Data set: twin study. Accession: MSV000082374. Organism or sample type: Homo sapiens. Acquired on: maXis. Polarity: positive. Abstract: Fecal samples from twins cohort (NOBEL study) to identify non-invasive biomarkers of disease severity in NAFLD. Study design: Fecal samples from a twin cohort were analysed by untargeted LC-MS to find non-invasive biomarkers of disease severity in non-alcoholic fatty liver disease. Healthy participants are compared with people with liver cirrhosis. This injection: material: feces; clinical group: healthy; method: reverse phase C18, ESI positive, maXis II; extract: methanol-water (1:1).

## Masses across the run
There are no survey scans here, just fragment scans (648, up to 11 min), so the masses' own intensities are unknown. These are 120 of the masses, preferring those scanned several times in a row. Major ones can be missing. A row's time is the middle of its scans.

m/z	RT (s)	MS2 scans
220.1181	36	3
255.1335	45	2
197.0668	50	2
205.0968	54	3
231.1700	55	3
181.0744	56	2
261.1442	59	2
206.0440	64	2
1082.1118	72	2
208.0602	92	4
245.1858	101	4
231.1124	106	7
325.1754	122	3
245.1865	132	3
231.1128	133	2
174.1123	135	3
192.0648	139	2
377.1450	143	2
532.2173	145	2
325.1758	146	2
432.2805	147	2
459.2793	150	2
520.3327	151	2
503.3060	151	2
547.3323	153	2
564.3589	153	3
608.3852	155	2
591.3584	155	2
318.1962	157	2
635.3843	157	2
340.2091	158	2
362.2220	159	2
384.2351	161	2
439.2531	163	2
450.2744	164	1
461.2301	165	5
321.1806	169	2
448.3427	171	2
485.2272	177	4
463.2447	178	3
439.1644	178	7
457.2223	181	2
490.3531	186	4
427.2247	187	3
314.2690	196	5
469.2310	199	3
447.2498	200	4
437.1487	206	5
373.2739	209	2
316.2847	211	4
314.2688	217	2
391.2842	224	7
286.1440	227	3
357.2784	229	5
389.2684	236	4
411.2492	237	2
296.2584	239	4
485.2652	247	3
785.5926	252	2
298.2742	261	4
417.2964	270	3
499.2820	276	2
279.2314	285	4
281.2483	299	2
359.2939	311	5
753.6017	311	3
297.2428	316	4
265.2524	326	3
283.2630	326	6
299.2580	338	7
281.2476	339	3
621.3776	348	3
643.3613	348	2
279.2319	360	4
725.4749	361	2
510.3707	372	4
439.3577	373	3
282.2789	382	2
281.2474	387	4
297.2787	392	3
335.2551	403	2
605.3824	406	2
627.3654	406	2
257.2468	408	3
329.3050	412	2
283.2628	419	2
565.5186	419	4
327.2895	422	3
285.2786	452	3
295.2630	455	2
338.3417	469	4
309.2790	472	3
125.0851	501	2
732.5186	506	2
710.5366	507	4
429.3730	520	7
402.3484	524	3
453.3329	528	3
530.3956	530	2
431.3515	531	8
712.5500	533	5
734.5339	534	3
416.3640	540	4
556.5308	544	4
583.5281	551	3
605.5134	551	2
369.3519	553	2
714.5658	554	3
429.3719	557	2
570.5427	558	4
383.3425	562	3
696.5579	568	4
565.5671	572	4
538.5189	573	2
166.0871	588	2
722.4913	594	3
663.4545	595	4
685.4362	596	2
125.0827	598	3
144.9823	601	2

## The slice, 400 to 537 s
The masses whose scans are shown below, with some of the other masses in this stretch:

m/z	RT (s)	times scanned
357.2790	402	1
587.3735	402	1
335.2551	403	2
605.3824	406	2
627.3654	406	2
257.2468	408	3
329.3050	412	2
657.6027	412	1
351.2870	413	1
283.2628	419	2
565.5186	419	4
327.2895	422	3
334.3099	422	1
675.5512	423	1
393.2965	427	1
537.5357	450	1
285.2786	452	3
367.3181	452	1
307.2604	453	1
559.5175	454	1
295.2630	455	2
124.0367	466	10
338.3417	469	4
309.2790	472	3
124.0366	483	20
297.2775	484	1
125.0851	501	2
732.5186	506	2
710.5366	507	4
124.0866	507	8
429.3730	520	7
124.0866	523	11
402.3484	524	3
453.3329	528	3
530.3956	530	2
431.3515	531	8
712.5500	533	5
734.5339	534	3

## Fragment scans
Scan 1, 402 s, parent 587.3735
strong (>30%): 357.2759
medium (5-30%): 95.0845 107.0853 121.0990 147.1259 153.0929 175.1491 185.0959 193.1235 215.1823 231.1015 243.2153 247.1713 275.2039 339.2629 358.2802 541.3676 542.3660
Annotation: Ion formula probably C38H51O5+. This ion alone may not settle the call.

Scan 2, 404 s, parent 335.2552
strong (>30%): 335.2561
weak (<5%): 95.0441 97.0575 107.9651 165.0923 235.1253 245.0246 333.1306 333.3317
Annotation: Composition C19H36NaO3+; not identified further. This ion alone may not settle the call.

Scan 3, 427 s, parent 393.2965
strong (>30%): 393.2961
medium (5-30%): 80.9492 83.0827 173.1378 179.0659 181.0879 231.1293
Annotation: Ion formula probably C22H42NaO4+. This ion alone may not settle the call.

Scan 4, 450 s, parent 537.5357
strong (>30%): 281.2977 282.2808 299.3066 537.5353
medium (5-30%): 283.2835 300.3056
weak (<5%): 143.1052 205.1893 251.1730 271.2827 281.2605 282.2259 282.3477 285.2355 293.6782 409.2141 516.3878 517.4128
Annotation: Composition C34H69N2O2+; not identified further. This scan alone may not settle the call.

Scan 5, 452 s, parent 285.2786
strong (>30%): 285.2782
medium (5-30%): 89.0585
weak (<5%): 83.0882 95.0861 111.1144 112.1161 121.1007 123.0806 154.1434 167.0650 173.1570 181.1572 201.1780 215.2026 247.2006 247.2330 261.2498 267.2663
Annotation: Ion formula probably C18H37O2+.

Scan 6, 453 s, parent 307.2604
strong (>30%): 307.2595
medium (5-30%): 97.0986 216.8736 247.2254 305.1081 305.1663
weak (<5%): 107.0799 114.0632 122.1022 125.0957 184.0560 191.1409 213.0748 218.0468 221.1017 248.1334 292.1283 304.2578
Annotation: Ion formula probably C18H36NaO2+. This ion alone may not settle the call.

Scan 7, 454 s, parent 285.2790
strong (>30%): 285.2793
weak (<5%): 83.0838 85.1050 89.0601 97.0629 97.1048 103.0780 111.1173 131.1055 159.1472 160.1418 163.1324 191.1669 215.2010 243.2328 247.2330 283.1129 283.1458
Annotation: Composition C18H37O2+; not identified further.

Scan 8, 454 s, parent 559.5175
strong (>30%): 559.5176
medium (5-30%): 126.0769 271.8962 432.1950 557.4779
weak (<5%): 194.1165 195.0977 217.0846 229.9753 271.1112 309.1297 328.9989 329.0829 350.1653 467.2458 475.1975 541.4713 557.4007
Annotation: Ion formula probably C34H68N2NaO2+. This ion alone may not settle the call.

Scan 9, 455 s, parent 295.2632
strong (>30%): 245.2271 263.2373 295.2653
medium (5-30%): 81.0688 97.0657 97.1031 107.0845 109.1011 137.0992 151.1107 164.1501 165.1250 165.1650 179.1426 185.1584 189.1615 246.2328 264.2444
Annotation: Precursor loses CH4O to 263.2373. By mass alone: 109.1011 C8H13+. Formula: undetermined. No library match.

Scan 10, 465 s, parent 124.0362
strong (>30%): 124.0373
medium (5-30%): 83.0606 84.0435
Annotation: Ion formula probably C4H7NNaO2+. This scan alone may not settle the call. Estimated probability 0.62.
Peak assignments: m/z 84.0435 C4H6NO+ loss of HNaO; m/z 124.0373 C4H7NNaO2+ (precursor)

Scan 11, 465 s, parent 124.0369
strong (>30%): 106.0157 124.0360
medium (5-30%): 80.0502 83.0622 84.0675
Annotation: Ion formula probably C4H7NNaO2+. This scan alone may not settle the call.

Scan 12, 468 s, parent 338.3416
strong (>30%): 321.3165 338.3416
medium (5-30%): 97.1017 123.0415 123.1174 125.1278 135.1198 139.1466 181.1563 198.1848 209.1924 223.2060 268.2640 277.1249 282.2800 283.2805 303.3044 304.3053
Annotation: Composition C22H44NO+; not identified further.

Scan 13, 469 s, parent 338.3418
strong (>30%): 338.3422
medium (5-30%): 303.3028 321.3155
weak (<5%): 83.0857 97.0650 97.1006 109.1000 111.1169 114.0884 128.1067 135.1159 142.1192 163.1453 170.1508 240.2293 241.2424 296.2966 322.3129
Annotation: Likely the lipid FA 22:1 amide (C22H43NO, [M+H]+). Estimated probability 0.89.
Peak assignments: m/z 83.0857 C6H11+; m/z 97.0650 C6H9O+; m/z 97.1006 C7H13+; m/z 109.1000 C8H13+; m/z 111.1169 C8H15+; m/z 128.1067 C7H14NO+; m/z 135.1159 C10H15+; m/z 303.3028 C22H39+ loss of H2O + NH3; m/z 321.3155 C22H41O+ loss of NH3; m/z 338.3422 C22H44NO+ (precursor)

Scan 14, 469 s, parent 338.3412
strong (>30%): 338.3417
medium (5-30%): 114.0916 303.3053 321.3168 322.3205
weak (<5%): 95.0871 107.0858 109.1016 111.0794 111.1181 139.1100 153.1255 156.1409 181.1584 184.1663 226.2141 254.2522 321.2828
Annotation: Composition C22H44NO+; not identified further.

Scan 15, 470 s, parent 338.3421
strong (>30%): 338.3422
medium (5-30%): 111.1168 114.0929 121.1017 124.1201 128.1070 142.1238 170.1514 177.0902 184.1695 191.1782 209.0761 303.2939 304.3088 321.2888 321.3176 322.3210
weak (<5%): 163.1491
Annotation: Ion formula probably C22H44NO+.

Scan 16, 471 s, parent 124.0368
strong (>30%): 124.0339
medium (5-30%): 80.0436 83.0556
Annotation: Ion formula probably C4H7NNaO2+. This scan alone may not settle the call.

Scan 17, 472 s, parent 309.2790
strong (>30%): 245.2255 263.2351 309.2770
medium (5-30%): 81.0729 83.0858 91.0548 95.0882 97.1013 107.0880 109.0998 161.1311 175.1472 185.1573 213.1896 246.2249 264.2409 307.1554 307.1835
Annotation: Composition C20H37O2+; not identified further. This scan alone may not settle the call.

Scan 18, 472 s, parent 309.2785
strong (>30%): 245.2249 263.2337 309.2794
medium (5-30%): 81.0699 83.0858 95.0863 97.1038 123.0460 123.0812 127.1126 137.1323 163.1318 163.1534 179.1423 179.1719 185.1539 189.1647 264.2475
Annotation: Tentatively the lipid FA 18:2 ethyl ester (C20H36O2, [M+H]+).

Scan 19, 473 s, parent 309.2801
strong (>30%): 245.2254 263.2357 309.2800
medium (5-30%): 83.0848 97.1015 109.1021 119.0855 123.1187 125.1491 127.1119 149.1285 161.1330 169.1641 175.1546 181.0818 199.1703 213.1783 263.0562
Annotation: Tentatively the lipid FA 18:2 ethyl ester (C20H36O2, [M+H]+). This scan alone may not settle the call. Estimated probability 0.68.
Peak assignments: m/z 83.0848 C6H11+; m/z 97.1015 C7H13+; m/z 119.0855 C9H11+; m/z 127.1119 C8H15O+; m/z 161.1330 C12H17+; m/z 245.2254 C18H29+; m/z 263.2357 C18H31O+ loss of C2H6O; m/z 309.2800 C20H37O2+ (precursor)

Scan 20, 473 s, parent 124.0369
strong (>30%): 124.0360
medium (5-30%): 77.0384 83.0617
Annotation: Ion formula probably C4H7NNaO2+. This scan alone may not settle the call.

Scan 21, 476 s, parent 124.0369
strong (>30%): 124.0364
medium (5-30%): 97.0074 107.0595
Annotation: Ion formula probably C4H7NNaO2+. This scan alone may not settle the call.

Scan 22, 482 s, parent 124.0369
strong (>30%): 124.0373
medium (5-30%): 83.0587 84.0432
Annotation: Ion formula probably C4H7NNaO2+. This scan alone may not settle the call.

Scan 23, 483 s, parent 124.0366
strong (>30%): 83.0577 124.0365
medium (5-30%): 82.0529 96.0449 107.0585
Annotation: Ion formula probably C4H7NNaO2+. This scan alone may not settle the call.

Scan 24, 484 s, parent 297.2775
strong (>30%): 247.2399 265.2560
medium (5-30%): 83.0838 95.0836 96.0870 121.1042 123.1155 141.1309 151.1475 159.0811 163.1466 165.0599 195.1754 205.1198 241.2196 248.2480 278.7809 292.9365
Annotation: Ion formula probably C19H37O2+.

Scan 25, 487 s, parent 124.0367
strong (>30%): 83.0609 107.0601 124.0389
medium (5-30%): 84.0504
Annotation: Ion formula probably C4H7NNaO2+. This scan alone may not settle the call.

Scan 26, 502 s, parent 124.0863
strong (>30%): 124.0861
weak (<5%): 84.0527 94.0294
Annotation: Composition C6H10N3+; not identified further. This scan alone may not settle the call.

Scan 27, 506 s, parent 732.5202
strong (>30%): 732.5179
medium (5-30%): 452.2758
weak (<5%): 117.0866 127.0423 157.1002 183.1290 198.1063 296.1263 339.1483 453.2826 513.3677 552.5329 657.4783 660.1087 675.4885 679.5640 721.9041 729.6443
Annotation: Composition C44H71NNaO6+; not identified further. This ion alone may not settle the call.

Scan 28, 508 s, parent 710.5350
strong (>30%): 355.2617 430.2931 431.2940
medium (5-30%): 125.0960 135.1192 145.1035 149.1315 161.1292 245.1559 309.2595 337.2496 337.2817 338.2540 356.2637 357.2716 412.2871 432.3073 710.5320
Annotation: C44H72NO6+; most likely C44H71NO6 as [M+H]+. No structure assigned. This scan alone may not settle the call. Estimated probability 0.90.
Peak assignments: m/z 125.0960 C8H13O+; m/z 149.1315 C11H17+; m/z 338.2540 C16H36NO6+; m/z 355.2617 C24H35O2+; m/z 430.2931 C26H40NO4+; m/z 710.5320 C44H72NO6+ (precursor)
Structure candidates for C44H71NO6 [M+H]+, most likely first: CCCCCC=CCC=CCCCCCCCC(=O)OC1CCC2(C)C(CCC3C2CC(=O)C2(C)C(C(C)CCC(=O)NCC(=O)O)CCC32)C1 (in silico): 0.17; other: 0.83

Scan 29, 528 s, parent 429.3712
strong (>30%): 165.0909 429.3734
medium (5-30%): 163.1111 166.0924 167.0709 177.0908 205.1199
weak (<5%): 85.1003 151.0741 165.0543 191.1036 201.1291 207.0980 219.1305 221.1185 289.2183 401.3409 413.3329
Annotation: Composition C29H49O2+; not identified further. This scan alone may not settle the call. Estimated probability 0.97.
Peak assignments: m/z 85.1003 C6H13+; m/z 151.0741 C9H11O2+; m/z 163.1111 C11H15O+; m/z 165.0909 C10H13O2+; m/z 177.0908 C11H13O2+; m/z 401.3409 C27H45O2+ loss of C2H4; m/z 429.3734 C29H49O2+ (precursor)

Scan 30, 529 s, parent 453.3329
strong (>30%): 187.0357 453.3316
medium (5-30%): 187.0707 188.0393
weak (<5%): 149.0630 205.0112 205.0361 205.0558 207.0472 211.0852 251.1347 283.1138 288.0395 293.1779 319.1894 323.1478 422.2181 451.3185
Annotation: Ion formula probably C28H46NaO3+. This ion alone may not settle the call. Estimated probability 0.88.
Peak assignments: m/z 187.0357 C9H8NaO3+; m/z 453.3316 C28H46NaO3+ (precursor)

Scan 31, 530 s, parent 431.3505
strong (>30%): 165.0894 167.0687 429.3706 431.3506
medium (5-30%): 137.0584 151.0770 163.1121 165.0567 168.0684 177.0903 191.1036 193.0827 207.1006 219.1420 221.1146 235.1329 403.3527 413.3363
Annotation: Composition C28H47O3+; not identified further. This scan alone may not settle the call.

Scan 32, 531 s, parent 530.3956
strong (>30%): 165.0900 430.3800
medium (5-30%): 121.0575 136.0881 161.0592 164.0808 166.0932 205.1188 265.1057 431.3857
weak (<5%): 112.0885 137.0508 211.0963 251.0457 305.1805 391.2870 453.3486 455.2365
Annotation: Ion formula probably C34H53NNaO2+. This ion alone may not settle the call. Estimated probability 0.77.
Peak assignments: m/z 161.0592 C10H9O2+; m/z 165.0900 C10H13O2+; m/z 205.1188 C11H18NaO2+; m/z 430.3800 C29H50O2+•

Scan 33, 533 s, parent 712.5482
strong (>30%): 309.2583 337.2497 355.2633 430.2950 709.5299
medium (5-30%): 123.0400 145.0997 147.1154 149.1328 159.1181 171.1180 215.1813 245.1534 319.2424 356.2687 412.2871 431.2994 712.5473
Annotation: [M+H]+ of C44H73NO6; a weak lead is CCCCCC=CCC=CCCCCCCCC(=O)OC1CCC2(C)C(CCC3C2CC(O)C2(C)C(C(C)CCC(=O)NCC(=O)O)CCC32)C1 or something close to it. This scan alone may not settle the call. Estimated probability 0.51.
Peak assignments: m/z 149.1328 C11H17+; m/z 245.1534 C16H21O2+; m/z 309.2583 C23H33+; m/z 319.2424 C24H31+; m/z 355.2633 C24H35O2+; m/z 356.2687 C24H36O2+•; m/z 430.2950 C26H40NO4+; m/z 712.5473 C44H74NO6+ (precursor)
Structure candidates for C44H73NO6 [M+H]+, most likely first: CCCCCC=CCC=CCCCCCCCC(=O)OC1CCC2(C)C(CCC3C2CC(O)C2(C)C(C(C)CCC(=O)NCC(=O)O)CCC32)C1: 0.33; CCCCCC=CCC=CCCCCCCCC(=O)OC1CCC2(C)C(C1)CC(O)C1C2CCC2(C)C(C(C)CCC(=O)NCC(=O)O)CCC12 (in silico): 0.05; other: 0.62

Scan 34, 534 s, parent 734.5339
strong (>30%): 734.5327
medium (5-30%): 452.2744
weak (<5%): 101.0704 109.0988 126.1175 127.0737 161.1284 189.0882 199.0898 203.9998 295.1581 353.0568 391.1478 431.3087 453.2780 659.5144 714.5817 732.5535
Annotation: Elutes with scan 33, and the two masses fit one molecule, C44H73NO6, as [M+H]+ there and [M+Na]+ here. That would make the ion C44H73NNaO6+.

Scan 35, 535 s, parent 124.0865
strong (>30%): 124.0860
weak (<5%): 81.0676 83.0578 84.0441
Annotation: Composition C6H10N3+; not identified further. This scan alone may not settle the call.

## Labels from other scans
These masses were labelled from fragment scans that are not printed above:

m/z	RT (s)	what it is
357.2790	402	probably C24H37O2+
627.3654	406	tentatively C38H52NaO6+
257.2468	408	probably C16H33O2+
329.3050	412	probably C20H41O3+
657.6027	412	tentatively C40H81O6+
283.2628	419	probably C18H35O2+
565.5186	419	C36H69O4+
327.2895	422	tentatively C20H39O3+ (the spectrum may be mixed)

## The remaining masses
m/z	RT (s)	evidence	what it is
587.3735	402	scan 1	tentatively C38H51O5+
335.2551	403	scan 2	probably C19H36NaO3+
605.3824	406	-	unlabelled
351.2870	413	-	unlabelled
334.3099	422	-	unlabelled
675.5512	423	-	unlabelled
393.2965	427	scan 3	tentatively C22H42NaO4+
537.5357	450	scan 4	probably C34H69N2O2+
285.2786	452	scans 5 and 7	tentatively C18H37O2+
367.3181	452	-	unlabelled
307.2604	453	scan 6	tentatively C18H36NaO2+
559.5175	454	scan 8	tentatively C34H68N2NaO2+
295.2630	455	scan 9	unlabelled
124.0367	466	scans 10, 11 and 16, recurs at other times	tentatively C4H7NNaO2+ (perhaps background, or a peak's tail)
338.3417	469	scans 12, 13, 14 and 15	likely FA 22:1 amide, C22H43NO [M+H]+, usually a lab contaminant
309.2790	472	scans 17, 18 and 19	tentatively FA 18:2 ethyl ester, C20H36O2 [M+H]+
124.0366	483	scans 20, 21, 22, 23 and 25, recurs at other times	tentatively C4H7NNaO2+ (perhaps background, or a peak's tail)
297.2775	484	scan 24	tentatively C19H37O2+
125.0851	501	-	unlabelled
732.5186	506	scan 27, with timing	probably [M+Na]+ of the molecule that gives 710.5366 (C44H71NO6)
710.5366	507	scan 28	probably C44H71NO6 [M+H]+
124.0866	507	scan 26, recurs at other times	probably C6H10N3+ (perhaps background, or a peak's tail)
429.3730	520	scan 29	probably C29H49O2+
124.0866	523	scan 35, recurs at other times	probably C6H10N3+ (perhaps background, or a peak's tail)
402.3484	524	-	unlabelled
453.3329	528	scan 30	tentatively C28H46NaO3+
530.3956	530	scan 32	tentatively C34H53NNaO2+
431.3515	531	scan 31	probably C28H47O3+
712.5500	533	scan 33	tentatively CCCCCC=CCC=CCCCCCCCC(=O)OC1CCC2(C)C(CCC3C2CC(O)C2(C)C(C(C)CCC(=O)NCC(=O)O)CCC32)C1 or an isomer, C44H73NO6 [M+H]+
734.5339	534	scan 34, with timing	probably [M+Na]+ of the molecule that gives 712.5500 (C44H73NO6)

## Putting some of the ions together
- At 507 s, 2 masses probably come from one molecule, C44H71NO6: 710.5366 [M+H]+ and 732.5186 [M+Na]+.
- At 533 s, 2 masses probably come from one molecule, tentatively CCCCCC=CCC=CCCCCCCCC(=O)OC1CCC2(C)C(CCC3C2CC(O)C2(C)C(C(C)CCC(=O)NCC(=O)O)CCC32)C1 or an isomer (C44H73NO6): 712.5500 [M+H]+ and 734.5339 [M+Na]+.